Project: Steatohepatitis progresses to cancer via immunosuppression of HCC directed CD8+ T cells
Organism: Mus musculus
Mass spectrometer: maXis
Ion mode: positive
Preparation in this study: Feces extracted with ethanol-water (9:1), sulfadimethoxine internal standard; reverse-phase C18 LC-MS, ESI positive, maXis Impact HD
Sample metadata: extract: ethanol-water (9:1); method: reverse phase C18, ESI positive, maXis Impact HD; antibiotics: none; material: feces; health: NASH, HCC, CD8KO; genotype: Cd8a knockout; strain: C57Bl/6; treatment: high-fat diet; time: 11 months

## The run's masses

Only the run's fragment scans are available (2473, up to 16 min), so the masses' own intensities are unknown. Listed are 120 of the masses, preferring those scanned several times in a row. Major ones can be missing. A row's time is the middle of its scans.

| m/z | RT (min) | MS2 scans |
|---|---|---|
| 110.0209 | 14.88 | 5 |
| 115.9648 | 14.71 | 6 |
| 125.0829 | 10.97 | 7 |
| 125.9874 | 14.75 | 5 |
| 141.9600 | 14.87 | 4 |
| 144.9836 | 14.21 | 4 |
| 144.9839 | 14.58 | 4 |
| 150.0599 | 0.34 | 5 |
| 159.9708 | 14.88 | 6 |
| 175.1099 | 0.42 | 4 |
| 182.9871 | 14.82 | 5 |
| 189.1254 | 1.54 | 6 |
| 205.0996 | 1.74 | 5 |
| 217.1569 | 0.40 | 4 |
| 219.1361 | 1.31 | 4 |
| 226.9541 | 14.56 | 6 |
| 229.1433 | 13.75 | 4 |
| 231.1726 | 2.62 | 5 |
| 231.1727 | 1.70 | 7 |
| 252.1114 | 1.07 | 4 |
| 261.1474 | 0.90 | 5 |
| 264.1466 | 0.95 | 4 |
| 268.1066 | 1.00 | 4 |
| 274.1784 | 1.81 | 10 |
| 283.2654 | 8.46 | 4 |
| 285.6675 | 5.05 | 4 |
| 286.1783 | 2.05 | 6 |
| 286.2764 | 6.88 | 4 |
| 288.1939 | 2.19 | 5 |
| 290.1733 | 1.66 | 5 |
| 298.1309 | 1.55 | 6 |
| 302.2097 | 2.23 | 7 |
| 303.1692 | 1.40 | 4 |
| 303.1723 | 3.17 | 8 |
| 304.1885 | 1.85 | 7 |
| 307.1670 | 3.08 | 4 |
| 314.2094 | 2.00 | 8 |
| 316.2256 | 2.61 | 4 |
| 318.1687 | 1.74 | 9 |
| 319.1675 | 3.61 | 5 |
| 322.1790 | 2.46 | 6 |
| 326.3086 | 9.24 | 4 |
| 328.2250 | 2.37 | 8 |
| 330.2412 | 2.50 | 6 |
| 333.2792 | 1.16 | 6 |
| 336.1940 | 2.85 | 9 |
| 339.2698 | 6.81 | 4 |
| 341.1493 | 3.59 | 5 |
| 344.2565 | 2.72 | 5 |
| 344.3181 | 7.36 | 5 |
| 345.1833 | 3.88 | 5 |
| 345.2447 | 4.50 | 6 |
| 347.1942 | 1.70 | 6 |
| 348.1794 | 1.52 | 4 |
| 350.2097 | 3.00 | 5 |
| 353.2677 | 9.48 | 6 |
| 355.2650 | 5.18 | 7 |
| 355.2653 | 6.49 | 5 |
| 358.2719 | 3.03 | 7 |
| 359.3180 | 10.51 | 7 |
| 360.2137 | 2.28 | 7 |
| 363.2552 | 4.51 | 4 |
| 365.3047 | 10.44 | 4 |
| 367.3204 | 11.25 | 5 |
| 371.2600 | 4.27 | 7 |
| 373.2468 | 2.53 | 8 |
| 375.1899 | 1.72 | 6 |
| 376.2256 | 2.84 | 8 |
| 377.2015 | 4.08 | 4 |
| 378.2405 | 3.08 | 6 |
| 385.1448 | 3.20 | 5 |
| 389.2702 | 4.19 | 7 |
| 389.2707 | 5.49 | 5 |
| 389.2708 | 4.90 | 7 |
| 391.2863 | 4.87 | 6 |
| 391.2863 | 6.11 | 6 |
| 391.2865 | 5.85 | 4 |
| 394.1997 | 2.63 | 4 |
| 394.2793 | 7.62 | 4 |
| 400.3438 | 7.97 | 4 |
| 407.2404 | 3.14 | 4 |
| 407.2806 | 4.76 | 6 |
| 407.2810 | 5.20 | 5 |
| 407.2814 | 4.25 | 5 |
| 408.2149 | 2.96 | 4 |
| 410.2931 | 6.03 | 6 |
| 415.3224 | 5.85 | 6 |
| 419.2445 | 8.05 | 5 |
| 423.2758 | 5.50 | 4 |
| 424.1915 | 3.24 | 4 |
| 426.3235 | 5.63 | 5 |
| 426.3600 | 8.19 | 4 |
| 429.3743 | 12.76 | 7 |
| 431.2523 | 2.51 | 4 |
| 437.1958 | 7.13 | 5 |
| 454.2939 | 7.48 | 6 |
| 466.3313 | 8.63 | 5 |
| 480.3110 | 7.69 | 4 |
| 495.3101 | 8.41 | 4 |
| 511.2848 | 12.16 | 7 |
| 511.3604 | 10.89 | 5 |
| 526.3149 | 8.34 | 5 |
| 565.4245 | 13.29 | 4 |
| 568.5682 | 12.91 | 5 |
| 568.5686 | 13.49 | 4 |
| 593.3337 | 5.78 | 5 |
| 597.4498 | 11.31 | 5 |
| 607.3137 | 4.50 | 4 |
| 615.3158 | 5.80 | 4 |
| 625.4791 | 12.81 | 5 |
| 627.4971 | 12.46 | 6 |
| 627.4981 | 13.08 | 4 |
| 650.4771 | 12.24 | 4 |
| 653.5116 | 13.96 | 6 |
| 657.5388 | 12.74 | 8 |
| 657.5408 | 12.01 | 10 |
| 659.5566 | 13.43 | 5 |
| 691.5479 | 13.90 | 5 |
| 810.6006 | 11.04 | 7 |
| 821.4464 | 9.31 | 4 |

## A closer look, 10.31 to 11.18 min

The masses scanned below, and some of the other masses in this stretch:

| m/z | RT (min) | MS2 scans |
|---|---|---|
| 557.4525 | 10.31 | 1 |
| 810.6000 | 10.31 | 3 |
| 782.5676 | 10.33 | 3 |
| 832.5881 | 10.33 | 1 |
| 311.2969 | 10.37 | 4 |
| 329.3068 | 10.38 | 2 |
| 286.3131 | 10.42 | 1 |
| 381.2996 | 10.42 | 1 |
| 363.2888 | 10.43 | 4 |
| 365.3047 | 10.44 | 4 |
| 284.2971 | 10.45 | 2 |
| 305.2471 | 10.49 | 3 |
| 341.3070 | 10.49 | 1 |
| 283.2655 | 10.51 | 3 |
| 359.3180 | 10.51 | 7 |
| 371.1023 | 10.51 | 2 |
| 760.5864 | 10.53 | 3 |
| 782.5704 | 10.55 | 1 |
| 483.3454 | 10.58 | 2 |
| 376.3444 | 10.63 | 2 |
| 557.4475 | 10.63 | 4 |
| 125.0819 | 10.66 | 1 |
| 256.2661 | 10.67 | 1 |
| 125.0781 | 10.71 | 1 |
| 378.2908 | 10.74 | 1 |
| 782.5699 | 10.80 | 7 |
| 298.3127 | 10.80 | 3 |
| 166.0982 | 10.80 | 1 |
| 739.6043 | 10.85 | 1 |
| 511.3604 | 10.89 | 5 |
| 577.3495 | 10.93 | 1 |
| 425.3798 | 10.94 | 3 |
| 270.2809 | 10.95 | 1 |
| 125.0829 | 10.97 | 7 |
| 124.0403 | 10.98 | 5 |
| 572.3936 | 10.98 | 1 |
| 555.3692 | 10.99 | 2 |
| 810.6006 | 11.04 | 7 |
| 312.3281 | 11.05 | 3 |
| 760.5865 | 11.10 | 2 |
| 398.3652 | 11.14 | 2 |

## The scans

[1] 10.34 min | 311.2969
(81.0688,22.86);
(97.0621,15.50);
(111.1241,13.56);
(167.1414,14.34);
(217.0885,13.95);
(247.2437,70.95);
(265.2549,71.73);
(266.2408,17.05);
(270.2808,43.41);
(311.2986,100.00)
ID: Precursor loses C2H7N to 266.2408, C2H6O to 265.2549.

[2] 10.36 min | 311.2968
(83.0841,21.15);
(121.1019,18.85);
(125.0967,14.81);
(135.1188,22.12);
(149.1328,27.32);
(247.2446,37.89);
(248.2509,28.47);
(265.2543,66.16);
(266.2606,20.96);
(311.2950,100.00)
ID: Likely formula C20H38O2 ([M+H]+, ion C20H39O2+). (p = 0.75).
Peaks: 83.0841 C6H11+; 121.1019 C9H13+; 125.0967 C8H13O+; 149.1328 C11H17+; 247.2446 C18H31+; 265.2543 C18H33O+; 311.2950 precursor

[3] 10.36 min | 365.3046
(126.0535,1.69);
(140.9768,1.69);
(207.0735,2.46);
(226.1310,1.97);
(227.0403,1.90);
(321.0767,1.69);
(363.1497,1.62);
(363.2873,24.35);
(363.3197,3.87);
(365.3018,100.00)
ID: Best ion formula, uncertain: C21H42NaO3+. A better scan would help confirm this.

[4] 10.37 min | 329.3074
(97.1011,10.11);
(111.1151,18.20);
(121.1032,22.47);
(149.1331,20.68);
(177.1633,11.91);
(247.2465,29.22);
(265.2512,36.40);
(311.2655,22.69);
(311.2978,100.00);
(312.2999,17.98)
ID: Best ion formula, uncertain: C20H41O3+.

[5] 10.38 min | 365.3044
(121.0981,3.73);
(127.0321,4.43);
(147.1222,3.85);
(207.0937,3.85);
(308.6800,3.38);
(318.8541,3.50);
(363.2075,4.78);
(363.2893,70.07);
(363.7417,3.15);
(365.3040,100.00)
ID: Ion formula C21H42NaO3+; adduct and structure open. Another ion of the same compound would help confirm this.

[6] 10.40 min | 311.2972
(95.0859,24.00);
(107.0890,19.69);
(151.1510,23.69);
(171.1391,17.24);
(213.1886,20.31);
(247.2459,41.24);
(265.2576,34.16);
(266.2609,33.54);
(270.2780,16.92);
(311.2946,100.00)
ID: Best ion formula, uncertain: C20H39O2+. Some main peaks are unassigned, so the spectrum may be mixed.

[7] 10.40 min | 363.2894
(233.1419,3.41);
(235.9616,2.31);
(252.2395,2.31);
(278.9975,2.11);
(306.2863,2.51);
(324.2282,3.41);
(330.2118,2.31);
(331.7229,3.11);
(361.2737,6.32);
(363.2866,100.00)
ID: Best ion formula, uncertain: C21H40NaO3+. Another ion of the same compound would help confirm this.

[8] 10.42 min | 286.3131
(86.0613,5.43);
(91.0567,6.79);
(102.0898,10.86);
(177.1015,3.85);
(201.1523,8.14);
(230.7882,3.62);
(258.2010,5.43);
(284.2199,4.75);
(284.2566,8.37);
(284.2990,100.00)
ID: Ion formula C18H40NO+; adduct and structure open. A better scan would help confirm this.

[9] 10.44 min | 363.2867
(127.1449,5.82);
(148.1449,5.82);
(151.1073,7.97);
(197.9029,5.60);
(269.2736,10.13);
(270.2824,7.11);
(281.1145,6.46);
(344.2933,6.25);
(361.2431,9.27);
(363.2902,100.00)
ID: Small ions: 148.1449 C6H18N3O+.

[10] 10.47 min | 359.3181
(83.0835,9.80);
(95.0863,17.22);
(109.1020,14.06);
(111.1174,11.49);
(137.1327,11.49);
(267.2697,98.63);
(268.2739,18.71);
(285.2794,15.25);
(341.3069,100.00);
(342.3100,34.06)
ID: Probably MG 18:0, C21H42O4, as [M+H]+. (p = 0.75).
Peaks: 95.0863 C7H11+; 109.1020 C8H13+; 111.1174 C8H15+; 137.1327 C10H17+; 267.2697 C18H35O+; 285.2794 C18H37O2+; 341.3069 C21H41O3+

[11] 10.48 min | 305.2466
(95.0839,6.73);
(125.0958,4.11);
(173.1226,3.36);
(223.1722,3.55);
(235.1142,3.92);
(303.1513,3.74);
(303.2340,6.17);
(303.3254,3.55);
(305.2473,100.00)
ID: Likely formula C20H32O2 ([M+H]+, ion C20H33O2+).

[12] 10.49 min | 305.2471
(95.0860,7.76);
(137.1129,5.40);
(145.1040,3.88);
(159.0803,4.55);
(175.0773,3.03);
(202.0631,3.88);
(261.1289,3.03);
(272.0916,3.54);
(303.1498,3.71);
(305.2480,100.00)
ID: Best ion formula, uncertain: C18H34NaO2+. Another ion of the same compound would help confirm this.

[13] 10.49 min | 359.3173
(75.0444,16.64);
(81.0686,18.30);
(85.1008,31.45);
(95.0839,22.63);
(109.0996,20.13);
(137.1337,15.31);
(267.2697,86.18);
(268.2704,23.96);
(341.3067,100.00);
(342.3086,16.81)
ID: A weak lead: MG 18:0, C21H42O4, [M+H]+. (p = 0.58).
Peaks: 75.0444 C3H7O2+; 81.0686 C6H9+; 85.1008 C6H13+; 95.0839 C7H11+; 109.0996 C8H13+; 137.1337 C10H17+; 267.2697 C18H35O+; 341.3067 C21H41O3+

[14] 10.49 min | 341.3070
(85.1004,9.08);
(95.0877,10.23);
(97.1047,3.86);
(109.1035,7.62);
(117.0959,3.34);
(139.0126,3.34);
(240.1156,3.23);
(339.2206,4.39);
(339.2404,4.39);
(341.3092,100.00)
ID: Small ions: 139.0126 C5H3N2O3+, 85.1004 C6H13+.

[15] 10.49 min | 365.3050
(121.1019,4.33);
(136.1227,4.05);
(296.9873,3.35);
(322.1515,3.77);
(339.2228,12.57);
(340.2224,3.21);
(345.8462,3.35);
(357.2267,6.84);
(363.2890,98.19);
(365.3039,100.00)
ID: Ion formula C21H42NaO3+; adduct and structure open. Another ion of the same compound would help confirm this.

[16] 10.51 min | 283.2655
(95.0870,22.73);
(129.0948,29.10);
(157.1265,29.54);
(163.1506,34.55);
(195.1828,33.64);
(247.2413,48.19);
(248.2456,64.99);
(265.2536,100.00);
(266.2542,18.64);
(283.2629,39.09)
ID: Best ion formula, uncertain: C18H35O2+. Some main peaks are unassigned, so the spectrum may be mixed.

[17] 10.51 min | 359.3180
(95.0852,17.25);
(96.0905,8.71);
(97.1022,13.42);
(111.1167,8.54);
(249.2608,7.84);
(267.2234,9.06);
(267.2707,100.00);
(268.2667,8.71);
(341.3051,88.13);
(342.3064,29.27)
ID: A weak lead: MG 18:0, C21H42O4, [M+H]+. (p = 0.65).
Peaks: 95.0852 C7H11+; 97.1022 C7H13+; 111.1167 C8H15+; 267.2707 C18H35O+; 341.3051 C21H41O3+

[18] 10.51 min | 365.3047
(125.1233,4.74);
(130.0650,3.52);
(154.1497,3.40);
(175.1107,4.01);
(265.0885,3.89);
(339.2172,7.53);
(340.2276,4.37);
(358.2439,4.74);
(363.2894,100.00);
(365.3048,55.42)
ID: Ion formula C21H42NaO3+; adduct and structure open. Another ion of the same compound would help confirm this.

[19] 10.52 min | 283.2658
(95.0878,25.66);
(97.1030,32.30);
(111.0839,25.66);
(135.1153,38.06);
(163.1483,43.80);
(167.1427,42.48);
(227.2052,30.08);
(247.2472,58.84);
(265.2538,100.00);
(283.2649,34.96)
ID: Best ion formula, uncertain: C18H35O2+. Some main peaks are unassigned, so the spectrum may be mixed.

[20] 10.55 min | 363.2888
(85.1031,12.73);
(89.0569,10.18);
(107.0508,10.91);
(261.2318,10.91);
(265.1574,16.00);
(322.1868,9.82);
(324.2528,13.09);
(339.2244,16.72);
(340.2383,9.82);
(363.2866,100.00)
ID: Best ion formula, uncertain: C21H40NaO3+. Another ion of the same compound would help confirm this.

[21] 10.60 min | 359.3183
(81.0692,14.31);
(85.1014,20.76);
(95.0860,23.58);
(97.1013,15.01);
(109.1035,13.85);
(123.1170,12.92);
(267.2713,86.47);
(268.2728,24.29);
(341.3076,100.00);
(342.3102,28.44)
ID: Probably MG 18:0, C21H42O4, as [M+H]+. (p = 0.76).
Peaks: 81.0692 C6H9+; 85.1014 C6H13+; 95.0860 C7H11+; 97.1013 C7H13+; 123.1170 C9H15+; 341.3076 C21H41O3+

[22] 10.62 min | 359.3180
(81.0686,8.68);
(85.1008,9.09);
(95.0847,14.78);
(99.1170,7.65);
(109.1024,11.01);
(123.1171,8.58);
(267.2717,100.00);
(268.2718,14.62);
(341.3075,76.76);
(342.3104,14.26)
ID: Probably MG 18:0, C21H42O4, as [M+H]+.

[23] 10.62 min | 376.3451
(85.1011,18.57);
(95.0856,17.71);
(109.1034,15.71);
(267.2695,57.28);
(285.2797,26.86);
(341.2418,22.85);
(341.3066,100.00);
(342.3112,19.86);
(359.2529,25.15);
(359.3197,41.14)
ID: A weak lead: MG 18:0, C21H42O4, [M+NH4]+. (p = 0.58).
Peaks: 85.1011 C6H13+; 95.0856 C7H11+; 267.2695 C18H35O+; 285.2797 C18H37O2+; 341.3066 C21H41O3+

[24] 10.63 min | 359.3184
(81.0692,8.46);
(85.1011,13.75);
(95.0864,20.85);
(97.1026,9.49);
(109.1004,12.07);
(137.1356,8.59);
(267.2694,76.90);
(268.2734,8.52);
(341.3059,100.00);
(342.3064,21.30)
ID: Probably MG 18:0, C21H42O4, as [M+H]+. (p = 0.76).
Peaks: 81.0692 C6H9+; 85.1011 C6H13+; 95.0864 C7H11+; 97.1026 C7H13+; 109.1004 C8H13+; 267.2694 C18H35O+; 341.3059 C21H41O3+

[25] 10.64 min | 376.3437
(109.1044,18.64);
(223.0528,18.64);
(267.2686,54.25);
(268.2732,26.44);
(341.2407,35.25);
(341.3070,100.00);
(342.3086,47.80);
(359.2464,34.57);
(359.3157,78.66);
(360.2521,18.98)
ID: Best ion formula, uncertain: C21H46NO4+. A better scan would help confirm this. (p = 0.82).
Peaks: 267.2686 C18H35O+; 341.3070 C21H41O3+; 359.3157 C21H43O4+

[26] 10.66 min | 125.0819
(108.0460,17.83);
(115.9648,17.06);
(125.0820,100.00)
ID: Ion formula C5H9N4+; adduct and structure open. A better scan would help confirm this.

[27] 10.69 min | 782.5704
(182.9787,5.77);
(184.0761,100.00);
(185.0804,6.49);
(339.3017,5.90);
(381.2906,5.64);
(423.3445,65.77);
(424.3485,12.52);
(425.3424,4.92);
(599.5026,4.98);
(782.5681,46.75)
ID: A weak lead: PC 36:4, C44H80NO8P, [M+H]+. (p = 0.58).
Peaks: 184.0761 C12H10NO+; 339.3017 C25H39+; 423.3445 C26H47O4+; 599.5026 C39H67O4+; 782.5681 precursor

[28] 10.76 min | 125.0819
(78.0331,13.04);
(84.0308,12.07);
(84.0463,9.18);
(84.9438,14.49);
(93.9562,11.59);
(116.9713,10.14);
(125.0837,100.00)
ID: Best ion formula, uncertain: C5H9N4+. A better scan would help confirm this.

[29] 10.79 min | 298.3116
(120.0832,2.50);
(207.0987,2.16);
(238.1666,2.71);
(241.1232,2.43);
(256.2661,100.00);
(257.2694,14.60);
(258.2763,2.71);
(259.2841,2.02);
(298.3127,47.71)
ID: Likely formula C19H39NO ([M+H]+, ion C19H40NO+). A better scan would help confirm this. (p = 0.85).
Peaks: 256.2661 C16H34NO+; 298.3127 precursor

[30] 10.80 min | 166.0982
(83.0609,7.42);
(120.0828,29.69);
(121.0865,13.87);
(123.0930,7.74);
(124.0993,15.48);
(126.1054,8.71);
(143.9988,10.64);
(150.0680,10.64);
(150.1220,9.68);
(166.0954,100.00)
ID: Best ion formula, uncertain: C8H12N3O+. A better scan would help confirm this.

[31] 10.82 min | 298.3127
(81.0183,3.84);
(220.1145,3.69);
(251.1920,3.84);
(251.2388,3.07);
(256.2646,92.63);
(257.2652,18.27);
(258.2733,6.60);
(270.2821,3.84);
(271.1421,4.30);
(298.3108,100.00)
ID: Likely formula C19H39NO ([M+H]+, ion C19H40NO+). (p = 0.92). Likely class: Fatty Acyls. A better scan would help confirm this.
Peaks: 256.2646 C16H34NO+; 298.3108 precursor

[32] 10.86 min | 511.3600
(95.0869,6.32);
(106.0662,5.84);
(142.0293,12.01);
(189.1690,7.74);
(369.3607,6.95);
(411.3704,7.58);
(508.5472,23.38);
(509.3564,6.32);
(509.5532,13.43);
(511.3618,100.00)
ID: Small ions: 95.0869 C7H11+.

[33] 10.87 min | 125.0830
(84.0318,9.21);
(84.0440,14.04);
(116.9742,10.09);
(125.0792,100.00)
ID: Best ion formula, uncertain: C5H9N4+. A better scan would help confirm this.

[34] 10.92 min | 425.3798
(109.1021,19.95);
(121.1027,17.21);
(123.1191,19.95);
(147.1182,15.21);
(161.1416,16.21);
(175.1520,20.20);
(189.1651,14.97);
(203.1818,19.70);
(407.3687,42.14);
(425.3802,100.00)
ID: Best ion formula, uncertain: C30H49O+.

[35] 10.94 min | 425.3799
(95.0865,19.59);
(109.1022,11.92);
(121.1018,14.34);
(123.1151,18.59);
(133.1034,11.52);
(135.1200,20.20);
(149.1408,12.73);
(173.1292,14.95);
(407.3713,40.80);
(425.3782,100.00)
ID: Best ion formula, uncertain: C30H49O+.

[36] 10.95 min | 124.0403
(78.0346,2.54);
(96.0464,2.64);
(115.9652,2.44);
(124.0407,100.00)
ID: Best ion formula, uncertain: C6H6NO2+. A better scan would help confirm this.

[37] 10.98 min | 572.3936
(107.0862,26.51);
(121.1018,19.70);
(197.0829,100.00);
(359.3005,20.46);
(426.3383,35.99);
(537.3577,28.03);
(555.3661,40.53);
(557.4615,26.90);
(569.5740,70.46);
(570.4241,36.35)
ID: Precursor loses NH3 to 555.3661, H2O + NH3 to 537.3577, C6H10O4 to 426.3383. Small ions: 121.1018 C9H13+, 107.0862 C8H11+.

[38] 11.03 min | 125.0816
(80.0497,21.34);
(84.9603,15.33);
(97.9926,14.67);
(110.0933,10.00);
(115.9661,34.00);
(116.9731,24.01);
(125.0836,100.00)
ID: Best ion formula, uncertain: C5H9N4+. A better scan would help confirm this.

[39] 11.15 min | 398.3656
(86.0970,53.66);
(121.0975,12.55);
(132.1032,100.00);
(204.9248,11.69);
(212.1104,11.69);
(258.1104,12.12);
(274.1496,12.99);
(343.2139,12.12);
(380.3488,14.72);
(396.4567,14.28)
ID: Likely formula C24H47NO3 ([M+H]+, ion C24H48NO3+). (p = 0.88).
Peaks: 86.0970 C5H12N+; 132.1032 C6H14NO2+; 380.3488 C24H46NO2+
Possible structures for C24H47NO3 [M+H]+ (probability): 3-methyl-2-(octadecanoylamino)pentanoic acid, CCCCCCCCCCCCCCCCCC(=O)NC(C(=O)O)C(C)CC 0.31; 4-methyl-2-(octadecanoylamino)pentanoic acid, CCCCCCCCCCCCCCCCCC(=O)NC(CC(C)C)C(=O)O 0.05; something else 0.64

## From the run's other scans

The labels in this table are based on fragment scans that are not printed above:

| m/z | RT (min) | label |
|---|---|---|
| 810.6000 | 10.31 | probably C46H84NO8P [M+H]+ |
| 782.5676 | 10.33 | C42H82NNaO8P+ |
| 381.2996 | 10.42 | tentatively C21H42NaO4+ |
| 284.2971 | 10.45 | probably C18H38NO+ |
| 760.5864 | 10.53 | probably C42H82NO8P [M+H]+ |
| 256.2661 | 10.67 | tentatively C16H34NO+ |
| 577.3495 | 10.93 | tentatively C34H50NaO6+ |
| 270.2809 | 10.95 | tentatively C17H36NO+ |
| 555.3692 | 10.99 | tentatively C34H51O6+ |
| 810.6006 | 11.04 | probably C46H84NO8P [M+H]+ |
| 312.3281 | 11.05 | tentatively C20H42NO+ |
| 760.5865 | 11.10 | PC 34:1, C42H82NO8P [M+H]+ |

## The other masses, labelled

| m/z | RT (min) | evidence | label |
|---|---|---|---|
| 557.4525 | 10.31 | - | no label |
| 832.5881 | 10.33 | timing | probably [M+Na]+ of the molecule that gives 810.6000 (C46H84NO8P) |
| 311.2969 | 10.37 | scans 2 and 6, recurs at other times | probably C20H38O2 [M+H]+ (perhaps background, or a peak's tail) |
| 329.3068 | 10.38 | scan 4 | tentatively C20H41O3+ |
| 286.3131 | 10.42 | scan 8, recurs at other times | probably C18H40NO+ (perhaps background, or a peak's tail) |
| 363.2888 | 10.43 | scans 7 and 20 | tentatively C21H40NaO3+ |
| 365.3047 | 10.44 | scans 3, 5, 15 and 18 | tentatively C21H42NaO3+ |
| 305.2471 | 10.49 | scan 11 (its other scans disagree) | probably C20H32O2 [M+H]+ |
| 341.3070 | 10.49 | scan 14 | no label |
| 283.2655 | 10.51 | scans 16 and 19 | tentatively C18H35O2+ (the spectrum may be mixed) |
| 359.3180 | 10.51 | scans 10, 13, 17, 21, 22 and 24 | likely MG 18:0, C21H42O4 [M+H]+ |
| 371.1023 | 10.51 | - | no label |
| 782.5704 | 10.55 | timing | probably [M+Na]+ of the molecule that gives 760.5864 (C42H82NO8P) |
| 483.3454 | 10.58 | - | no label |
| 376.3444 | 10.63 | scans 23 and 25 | tentatively MG 18:0, C21H42O4 [M+NH4]+ |
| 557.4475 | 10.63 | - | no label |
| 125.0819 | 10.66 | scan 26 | probably C5H9N4+ |
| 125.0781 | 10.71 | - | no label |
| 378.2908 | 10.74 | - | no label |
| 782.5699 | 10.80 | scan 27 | tentatively PC 36:4, C44H80NO8P [M+H]+ |
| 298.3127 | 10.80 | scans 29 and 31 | probably C19H39NO [M+H]+ |
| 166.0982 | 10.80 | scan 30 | tentatively C8H12N3O+ |
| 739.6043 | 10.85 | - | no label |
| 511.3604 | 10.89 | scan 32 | no label |
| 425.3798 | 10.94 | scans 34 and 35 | tentatively C30H49O+ |
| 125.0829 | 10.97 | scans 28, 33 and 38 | tentatively C5H9N4+ |
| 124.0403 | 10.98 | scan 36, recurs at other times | tentatively C6H6NO2+ (perhaps background, or a peak's tail) |
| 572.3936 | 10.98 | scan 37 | no label |
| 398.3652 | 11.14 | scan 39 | probably C24H47NO3 [M+H]+ |

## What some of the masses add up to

- At 10.31 min, 2 masses probably come from one molecule, C46H84NO8P: 810.6000 [M+H]+ and 832.5881 [M+Na]+.
- At 10.53 min, 2 masses probably come from one molecule, C42H82NO8P: 760.5864 [M+H]+ and 782.5704 [M+Na]+.